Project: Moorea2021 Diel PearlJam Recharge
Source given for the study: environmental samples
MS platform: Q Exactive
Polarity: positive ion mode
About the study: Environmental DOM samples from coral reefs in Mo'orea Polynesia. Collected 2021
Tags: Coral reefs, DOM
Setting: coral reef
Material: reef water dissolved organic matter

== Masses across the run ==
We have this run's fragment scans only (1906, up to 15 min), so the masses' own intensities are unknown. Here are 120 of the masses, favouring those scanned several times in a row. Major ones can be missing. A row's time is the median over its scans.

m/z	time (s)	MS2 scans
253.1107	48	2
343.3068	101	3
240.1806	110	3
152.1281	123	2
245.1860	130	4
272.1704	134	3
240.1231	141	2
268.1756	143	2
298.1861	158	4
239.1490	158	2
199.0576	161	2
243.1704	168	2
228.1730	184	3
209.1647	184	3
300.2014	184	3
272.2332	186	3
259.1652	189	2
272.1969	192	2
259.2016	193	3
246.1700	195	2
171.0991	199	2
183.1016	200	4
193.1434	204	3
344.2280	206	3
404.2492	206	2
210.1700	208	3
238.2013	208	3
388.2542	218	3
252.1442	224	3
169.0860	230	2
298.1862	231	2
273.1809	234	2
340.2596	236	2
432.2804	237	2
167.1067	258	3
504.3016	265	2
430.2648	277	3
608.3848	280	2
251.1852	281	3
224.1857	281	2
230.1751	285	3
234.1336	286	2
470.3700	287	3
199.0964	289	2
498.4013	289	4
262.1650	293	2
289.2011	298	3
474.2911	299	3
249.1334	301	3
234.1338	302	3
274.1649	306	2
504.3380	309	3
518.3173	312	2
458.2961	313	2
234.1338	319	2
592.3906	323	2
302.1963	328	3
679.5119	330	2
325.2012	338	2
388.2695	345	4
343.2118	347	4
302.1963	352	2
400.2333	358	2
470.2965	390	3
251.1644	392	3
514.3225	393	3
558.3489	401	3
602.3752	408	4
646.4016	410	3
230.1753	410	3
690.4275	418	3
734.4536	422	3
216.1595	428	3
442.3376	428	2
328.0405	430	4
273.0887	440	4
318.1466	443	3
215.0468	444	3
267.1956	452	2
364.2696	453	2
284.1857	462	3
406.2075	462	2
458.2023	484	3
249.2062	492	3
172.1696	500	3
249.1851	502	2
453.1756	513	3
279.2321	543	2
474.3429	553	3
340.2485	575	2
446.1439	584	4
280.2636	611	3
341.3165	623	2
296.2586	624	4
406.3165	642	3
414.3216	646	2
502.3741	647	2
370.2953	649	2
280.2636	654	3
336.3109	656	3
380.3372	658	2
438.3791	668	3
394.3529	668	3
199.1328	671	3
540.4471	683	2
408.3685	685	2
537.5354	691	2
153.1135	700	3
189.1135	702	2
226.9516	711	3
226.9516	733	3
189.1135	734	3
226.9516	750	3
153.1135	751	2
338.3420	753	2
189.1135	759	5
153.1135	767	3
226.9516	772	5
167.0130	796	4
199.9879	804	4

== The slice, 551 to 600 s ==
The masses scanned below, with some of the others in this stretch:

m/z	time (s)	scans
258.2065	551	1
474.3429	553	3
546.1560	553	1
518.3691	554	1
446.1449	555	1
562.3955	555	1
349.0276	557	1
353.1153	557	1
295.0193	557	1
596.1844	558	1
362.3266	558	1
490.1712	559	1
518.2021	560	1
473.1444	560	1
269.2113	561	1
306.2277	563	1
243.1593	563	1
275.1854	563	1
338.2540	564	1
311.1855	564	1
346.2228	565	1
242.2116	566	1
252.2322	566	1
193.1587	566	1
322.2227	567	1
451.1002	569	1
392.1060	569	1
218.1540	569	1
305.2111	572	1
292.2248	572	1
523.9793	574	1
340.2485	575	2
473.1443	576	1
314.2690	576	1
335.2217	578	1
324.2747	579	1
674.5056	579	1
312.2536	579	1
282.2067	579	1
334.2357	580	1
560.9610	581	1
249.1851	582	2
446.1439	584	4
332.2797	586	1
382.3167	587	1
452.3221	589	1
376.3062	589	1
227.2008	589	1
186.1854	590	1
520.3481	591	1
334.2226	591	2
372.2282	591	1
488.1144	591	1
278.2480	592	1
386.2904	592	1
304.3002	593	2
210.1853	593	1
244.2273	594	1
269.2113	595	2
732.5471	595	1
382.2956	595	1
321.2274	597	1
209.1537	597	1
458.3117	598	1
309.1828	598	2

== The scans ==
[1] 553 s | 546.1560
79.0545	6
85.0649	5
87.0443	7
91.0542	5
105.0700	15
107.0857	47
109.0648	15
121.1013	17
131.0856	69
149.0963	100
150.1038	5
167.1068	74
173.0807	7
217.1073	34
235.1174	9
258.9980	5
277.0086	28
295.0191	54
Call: Low-mass fragments fit 167.1068 C10H15O2+, 149.0963 C10H13O+, 131.0856 C10H11+, 121.1013 C9H13+, 109.0648 C7H9O+, 107.0857 C8H11+, 105.0700 C8H9+, 91.0542 C7H7+, 87.0443 C4H7O2+, 79.0545 C6H7+. Tentative formulas, best first: C17H34NNaO15P+ 0.16. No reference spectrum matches.

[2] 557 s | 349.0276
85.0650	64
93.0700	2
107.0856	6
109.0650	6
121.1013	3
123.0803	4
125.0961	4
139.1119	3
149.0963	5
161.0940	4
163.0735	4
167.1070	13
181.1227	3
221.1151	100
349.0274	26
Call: Low-mass fragments fit 109.0650 C7H9O+, 107.0856 C8H11+, 85.0650 C5H9O+. No confident formula. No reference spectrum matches.

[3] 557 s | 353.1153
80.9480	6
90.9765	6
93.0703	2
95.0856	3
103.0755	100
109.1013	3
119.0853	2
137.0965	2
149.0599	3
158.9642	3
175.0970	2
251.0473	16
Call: Ion C17H22O6P+, likely [M+H]+ of C17H21O6P; structure open. Confidence 0.71.
Structure candidates for C17H21O6P [M+H]+, most likely first:
- 0.18 COCCOCCOP(=O)(Oc1ccccc1)Oc1ccccc1 (in silico)
- 0.82 something else
Peak assignments:
- 103.0755: C5H11O2+
- 251.0473: C12H12O4P+

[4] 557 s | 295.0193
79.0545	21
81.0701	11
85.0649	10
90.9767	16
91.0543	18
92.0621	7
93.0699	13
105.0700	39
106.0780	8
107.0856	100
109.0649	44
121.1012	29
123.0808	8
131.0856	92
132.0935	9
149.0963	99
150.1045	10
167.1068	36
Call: Low-mass fragments fit 93.0699 C7H9+, 91.0543 C7H7+, 85.0649 C5H9O+, 81.0701 C6H9+, 79.0545 C6H7+. No confident formula. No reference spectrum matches.

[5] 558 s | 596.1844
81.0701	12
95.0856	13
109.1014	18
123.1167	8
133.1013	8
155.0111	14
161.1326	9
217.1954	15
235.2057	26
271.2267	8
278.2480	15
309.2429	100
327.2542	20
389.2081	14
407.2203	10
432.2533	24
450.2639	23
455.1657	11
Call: Neutral losses: C2H8NO4P to 455.1657. Low-mass fragments fit 161.1326 C12H17+, 133.1013 C10H13+, 123.1167 C9H15+, 109.1014 C8H13+, 95.0856 C7H11+, 81.0701 C6H9+. No confident formula. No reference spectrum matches.

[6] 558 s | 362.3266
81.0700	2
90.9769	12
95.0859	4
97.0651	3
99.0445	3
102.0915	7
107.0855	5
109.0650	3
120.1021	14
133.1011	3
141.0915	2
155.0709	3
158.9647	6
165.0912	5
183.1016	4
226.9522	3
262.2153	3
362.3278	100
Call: Best ion formula, uncertain: C20H44NO4+. Confidence 0.66.
Peak assignments:
- 81.0700: C6H9+
- 95.0859: C7H11+
- 97.0651: C6H9O+
- 99.0445: C5H7O2+
- 102.0915: C5H12NO+
- 107.0855: C8H11+
- 109.0650: C7H9O+
- 120.1021: C5H14NO2+
- 133.1011: C10H13+
- 141.0915: C8H13O2+
- 362.3278: C20H44NO4+ precursor

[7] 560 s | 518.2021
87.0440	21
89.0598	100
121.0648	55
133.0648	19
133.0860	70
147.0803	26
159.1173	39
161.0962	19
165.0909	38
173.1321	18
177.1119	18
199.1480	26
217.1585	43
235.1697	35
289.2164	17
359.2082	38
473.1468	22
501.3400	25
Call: Tentative formulas, best first: C26H32NO10+ 0.77. Assuming C26H32NO10+: peaks explained: 235.1697 C15H23O2+, 217.1585 C15H21O+, 199.1480 C15H19+, 177.1119 C8H17O4+, 173.1321 C13H17+, 165.0909 C10H13O2+, 161.0962 C11H13O+, 159.1173 C12H15+, 147.0803 C10H11O+, 133.0860 C6H13O3+, 133.0648 C9H9O+, 121.0648 C8H9O+, 89.0598 C4H9O2+, 87.0440 C4H7O2+. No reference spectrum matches.

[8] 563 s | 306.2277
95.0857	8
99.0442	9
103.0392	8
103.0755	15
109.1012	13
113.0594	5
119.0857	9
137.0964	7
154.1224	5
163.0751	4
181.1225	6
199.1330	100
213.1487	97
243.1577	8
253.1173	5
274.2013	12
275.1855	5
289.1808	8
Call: Composition C15H32NO5+; not identified further. This ion alone may not settle the call. Confidence 0.95.
Peak assignments:
- 95.0857: C7H11+
- 99.0442: C5H7O2+
- 103.0392: C4H7O3+
- 103.0755: C5H11O2+
- 109.1012: C8H13+
- 113.0594: C6H9O2+
- 119.0857: C9H11+
- 137.0964: C9H13O+
- 154.1224: C9H16NO+
- 163.0751: C10H11O2+
- 213.1487: C12H21O3+
- 274.2013: C14H28NO4+
- 275.1855: C14H27O5+

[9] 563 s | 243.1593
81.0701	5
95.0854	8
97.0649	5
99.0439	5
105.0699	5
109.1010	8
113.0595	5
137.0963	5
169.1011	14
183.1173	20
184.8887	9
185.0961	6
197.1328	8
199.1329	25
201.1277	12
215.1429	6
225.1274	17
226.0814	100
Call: Best ion formula, uncertain: C13H23O4+.

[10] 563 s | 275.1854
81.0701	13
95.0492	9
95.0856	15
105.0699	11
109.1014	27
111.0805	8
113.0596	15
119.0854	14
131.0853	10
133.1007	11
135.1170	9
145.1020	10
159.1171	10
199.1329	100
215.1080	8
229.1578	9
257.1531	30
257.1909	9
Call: Ion C14H27O5+, likely [M+H]+ of C14H26O5; structure open. Confidence 0.84.
Peak assignments:
- 81.0701: C6H9+
- 95.0492: C6H7O+
- 95.0856: C7H11+
- 105.0699: C8H9+
- 109.1014: C8H13+
- 111.0805: C7H11O+
- 113.0596: C6H9O2+
- 119.0854: C9H11+
- 131.0853: C10H11+
- 133.1007: C10H13+
- 135.1170: C10H15+
- 145.1020: C11H13+
- 159.1171: C12H15+
- 199.1329: C11H19O3+

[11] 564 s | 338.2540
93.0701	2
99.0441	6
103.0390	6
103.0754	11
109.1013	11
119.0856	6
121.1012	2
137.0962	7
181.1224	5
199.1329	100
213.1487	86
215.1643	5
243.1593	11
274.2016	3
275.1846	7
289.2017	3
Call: Ion C16H36NO6+, likely [M+NH4]+ of C16H32O6; structure open. Much of the strong signal is not assigned to this ion.

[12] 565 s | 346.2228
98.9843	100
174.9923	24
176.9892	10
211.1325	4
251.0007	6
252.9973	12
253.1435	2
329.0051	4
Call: Composition C17H32NO6+; not identified further. A better scan would help confirm this. Much of the strong signal is not assigned to this ion.

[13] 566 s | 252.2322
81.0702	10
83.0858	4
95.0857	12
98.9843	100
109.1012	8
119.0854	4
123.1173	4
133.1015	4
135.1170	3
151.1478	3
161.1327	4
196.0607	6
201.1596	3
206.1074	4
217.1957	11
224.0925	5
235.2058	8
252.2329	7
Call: Best ion formula, uncertain: C16H30NO+. Much of the strong signal is not assigned to this ion.

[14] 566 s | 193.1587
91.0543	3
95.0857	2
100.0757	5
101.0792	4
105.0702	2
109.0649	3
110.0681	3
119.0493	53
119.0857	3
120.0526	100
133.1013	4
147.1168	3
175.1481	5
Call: Composition C13H21O+; not identified further. A better scan would help confirm this. Much of the strong signal is not assigned to this ion.

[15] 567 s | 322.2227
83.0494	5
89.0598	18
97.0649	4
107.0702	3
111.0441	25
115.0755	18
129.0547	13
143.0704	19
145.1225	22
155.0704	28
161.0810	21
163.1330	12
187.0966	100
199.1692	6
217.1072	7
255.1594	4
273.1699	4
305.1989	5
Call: Composition C15H32NO6+; not identified further. Confidence 1.00.
Peak assignments:
- 83.0494: C5H7O+
- 89.0598: C4H9O2+
- 97.0649: C6H9O+
- 111.0441: C6H7O2+
- 115.0755: C6H11O2+
- 129.0547: C6H9O3+
- 143.0704: C7H11O3+
- 145.1225: C8H17O2+
- 155.0704: C8H11O3+
- 161.0810: C7H13O4+
- 163.1330: C8H19O3+
- 199.1692: C12H23O2+

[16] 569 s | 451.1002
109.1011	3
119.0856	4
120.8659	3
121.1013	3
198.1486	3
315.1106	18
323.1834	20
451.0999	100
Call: Best ion formula, uncertain: C22H20NaO9+. This ion alone may not settle the call.

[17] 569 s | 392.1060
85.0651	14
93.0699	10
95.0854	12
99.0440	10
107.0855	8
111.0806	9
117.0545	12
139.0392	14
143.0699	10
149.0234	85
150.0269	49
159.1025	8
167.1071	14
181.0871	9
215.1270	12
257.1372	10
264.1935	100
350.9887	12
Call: Low-mass fragments fit 167.1071 C10H15O2+, 143.0699 C7H11O3+, 139.0392 C7H7O3+, 117.0545 C5H9O3+, 111.0806 C7H11O+, 107.0855 C8H11+, 99.0440 C5H7O2+, 95.0854 C7H11+, 93.0699 C7H9+, 85.0651 C5H9O+. No confident formula. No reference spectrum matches.

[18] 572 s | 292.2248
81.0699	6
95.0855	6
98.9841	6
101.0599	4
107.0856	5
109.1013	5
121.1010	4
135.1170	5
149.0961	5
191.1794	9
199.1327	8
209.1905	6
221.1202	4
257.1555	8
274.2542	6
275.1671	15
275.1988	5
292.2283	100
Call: Neutral losses: NH3 to 275.1988. Low-mass fragments fit 109.1013 C8H13+, 101.0599 C5H9O2+, 95.0855 C7H11+, 81.0699 C6H9+. No confident formula. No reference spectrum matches.

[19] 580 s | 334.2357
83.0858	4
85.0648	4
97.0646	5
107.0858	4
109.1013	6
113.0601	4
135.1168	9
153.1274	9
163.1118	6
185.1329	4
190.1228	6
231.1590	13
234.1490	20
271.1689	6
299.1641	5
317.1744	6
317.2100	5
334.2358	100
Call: Composition C18H33NNaO3+; not identified further. This ion alone may not settle the call. Confidence 0.98.
Peak assignments:
- 83.0858: C6H11+
- 85.0648: C5H9O+
- 97.0646: C6H9O+
- 107.0858: C8H11+
- 109.1013: C8H13+
- 113.0601: C6H9O2+
- 135.1168: C10H15+
- 153.1274: C10H17O+
- 163.1118: C11H15O+
- 317.2100: C18H30NaO3+
- 334.2358: C18H33NNaO3+ precursor

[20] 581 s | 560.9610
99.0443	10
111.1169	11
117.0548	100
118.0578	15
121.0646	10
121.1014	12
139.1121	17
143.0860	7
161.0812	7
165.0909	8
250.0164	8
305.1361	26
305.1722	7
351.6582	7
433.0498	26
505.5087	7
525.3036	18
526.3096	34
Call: Low-mass fragments fit 161.0812 C7H13O4+, 143.0860 C11H11+, 139.1121 C9H15O+, 121.1014 C9H13+, 121.0646 C8H9O+, 117.0548 C5H9O3+, 111.1169 C8H15+, 99.0443 C5H7O2+. No confident formula. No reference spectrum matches.

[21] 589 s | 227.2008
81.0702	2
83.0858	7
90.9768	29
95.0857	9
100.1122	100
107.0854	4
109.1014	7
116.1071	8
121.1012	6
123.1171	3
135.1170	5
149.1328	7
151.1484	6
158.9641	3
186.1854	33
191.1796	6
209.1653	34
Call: Composition C14H27O2+; not identified further. A better scan would help confirm this. Much of the strong signal is not assigned to this ion.

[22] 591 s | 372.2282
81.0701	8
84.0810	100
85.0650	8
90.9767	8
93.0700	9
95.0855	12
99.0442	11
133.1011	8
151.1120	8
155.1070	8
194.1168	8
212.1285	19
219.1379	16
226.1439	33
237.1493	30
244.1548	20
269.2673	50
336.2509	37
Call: Best ion formula, uncertain: C21H30N3O3+. Confidence 0.52.
Peak assignments:
- 81.0701: C6H9+
- 84.0810: C5H10N+
- 85.0650: C5H9O+
- 93.0700: C7H9+
- 95.0855: C7H11+
- 99.0442: C5H7O2+
- 133.1011: C10H13+
- 151.1120: C10H15O+
- 155.1070: C9H15O2+
- 194.1168: C11H16NO2+
- 212.1285: C11H18NO3+
- 219.1379: C14H19O2+
- 226.1439: C12H20NO3+
- 237.1493: C14H21O3+

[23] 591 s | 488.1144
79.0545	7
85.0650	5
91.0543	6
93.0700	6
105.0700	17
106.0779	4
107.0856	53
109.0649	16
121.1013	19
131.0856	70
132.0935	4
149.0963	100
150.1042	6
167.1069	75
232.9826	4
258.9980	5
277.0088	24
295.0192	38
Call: Tentative formulas, best first: C18H22N3O13+ 0.61; C27H19FNO7+ 0.13. The first would be C18H21N3O13 as [M+H]+. Assuming C18H22N3O13+: assigned product ions: 295.0192 C11H7N2O8+, 167.1069 C10H15O2+, 149.0963 C10H13O+, 131.0856 C10H11+, 121.1013 C9H13+, 109.0649 C7H9O+, 107.0856 C8H11+, 105.0700 C8H9+, 93.0700 C7H9+, 91.0543 C7H7+, 85.0650 C5H9O+, 79.0545 C6H7+. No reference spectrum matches.

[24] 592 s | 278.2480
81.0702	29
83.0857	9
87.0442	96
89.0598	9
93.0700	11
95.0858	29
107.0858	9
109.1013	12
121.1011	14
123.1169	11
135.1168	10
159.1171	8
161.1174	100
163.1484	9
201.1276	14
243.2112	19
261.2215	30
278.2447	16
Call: Best ion formula, uncertain: C18H32NO+. Much of the strong signal is not assigned to this ion.

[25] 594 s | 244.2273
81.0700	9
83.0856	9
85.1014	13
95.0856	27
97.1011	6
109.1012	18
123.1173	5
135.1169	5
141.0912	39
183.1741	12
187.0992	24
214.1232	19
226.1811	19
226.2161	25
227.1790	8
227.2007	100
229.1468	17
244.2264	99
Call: Tentatively N-lauroylethanolamine, CCCCCCCCCCCC(=O)NCCO or a related isomer (C14H29NO2, [M+H]+). Confidence 0.67.
Peak assignments:
- 81.0700: C6H9+
- 83.0856: C6H11+
- 85.1014: C6H13+
- 95.0856: C7H11+
- 97.1011: C7H13+
- 109.1012: C8H13+
- 123.1173: C9H15+
- 183.1741: C12H23O+
- 226.2161: C14H28NO+
- 227.2007: C14H27O2+
- 244.2264: C14H30NO2+ precursor

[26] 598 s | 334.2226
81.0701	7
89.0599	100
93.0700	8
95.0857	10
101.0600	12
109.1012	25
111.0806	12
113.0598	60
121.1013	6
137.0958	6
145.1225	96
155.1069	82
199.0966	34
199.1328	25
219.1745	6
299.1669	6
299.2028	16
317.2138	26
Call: Ion C16H32NO6+, likely [M+NH4]+ of C16H28O6; structure open. Confidence 0.86.
Peak assignments:
- 81.0701: C6H9+
- 89.0599: C4H9O2+
- 93.0700: C7H9+
- 95.0857: C7H11+
- 101.0600: C5H9O2+
- 109.1012: C8H13+
- 111.0806: C7H11O+
- 113.0598: C6H9O2+
- 121.1013: C9H13+
- 137.0958: C9H13O+
- 145.1225: C8H17O2+
- 155.1069: C9H15O2+
- 199.1328: C11H19O3+
- 219.1745: C15H23O+

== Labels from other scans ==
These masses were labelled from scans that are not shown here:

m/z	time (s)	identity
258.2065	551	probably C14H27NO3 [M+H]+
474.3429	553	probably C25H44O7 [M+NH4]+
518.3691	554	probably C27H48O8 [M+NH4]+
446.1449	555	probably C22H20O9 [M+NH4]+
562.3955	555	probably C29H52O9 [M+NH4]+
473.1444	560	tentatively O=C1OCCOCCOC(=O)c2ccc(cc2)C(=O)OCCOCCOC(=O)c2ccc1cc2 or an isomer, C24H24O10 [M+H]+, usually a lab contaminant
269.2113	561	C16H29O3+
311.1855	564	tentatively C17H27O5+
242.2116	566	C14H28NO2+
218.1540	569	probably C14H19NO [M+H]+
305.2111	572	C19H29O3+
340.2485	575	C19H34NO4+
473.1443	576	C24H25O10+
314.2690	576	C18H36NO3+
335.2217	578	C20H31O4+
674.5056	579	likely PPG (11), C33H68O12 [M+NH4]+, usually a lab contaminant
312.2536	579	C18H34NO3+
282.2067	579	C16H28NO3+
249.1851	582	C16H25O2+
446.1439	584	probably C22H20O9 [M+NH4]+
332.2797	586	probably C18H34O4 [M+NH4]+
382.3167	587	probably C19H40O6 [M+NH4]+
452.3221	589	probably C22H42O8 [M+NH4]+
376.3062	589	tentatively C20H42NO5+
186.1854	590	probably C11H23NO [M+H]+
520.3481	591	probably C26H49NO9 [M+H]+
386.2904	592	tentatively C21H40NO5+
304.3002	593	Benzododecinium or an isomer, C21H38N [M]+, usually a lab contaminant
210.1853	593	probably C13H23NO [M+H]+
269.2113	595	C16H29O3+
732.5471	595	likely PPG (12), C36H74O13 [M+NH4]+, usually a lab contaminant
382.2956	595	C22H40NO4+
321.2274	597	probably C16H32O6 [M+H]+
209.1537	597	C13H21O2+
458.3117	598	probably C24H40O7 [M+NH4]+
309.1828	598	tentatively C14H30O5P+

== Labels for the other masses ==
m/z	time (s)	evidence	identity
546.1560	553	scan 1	unassigned
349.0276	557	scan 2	unassigned
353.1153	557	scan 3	probably C17H21O6P [M+H]+
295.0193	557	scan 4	unassigned
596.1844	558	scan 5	unassigned
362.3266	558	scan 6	tentatively C20H44NO4+
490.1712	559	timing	probably [M+NH4]+ of the molecule that gives 473.1444 (C24H24O10), usually a lab contaminant
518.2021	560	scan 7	unassigned
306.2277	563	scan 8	probably C15H32NO5+
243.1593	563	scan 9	tentatively C13H23O4+
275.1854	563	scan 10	probably C14H26O5 [M+H]+
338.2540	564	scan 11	probably C16H32O6 [M+NH4]+ (the spectrum may be mixed)
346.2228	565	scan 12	probably C17H32NO6+ (the spectrum may be mixed)
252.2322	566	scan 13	tentatively C16H30NO+ (the spectrum may be mixed)
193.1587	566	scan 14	probably C13H21O+ (the spectrum may be mixed)
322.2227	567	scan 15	C15H32NO6+
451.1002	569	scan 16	tentatively C22H20NaO9+
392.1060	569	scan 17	unassigned
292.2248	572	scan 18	unassigned
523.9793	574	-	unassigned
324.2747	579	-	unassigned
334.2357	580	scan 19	probably C18H33NNaO3+
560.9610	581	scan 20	unassigned
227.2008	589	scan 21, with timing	probably [M+H-NH3]+ of the molecule that gives 244.2273 (tentatively N-lauroylethanolamine or an isomer)
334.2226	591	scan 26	probably C16H28O6 [M+NH4]+
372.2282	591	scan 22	tentatively C21H30N3O3+
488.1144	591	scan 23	unassigned
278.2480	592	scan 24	tentatively C18H32NO+ (the spectrum may be mixed)
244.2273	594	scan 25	tentatively N-lauroylethanolamine or an isomer, C14H29NO2 [M+H]+

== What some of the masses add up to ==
- At 560 s, 2 masses probably come from one molecule, tentatively O=C1OCCOCCOC(=O)c2ccc(cc2)C(=O)OCCOCCOC(=O)c2ccc1cc2 or an isomer (C24H24O10), usually a lab contaminant: 473.1444 [M+H]+ and 490.1712 [M+NH4]+.
- At 594 s, 2 masses probably come from one molecule, tentatively N-lauroylethanolamine or an isomer (C14H29NO2): 244.2273 [M+H]+ and 227.2008 [M+H-NH3]+.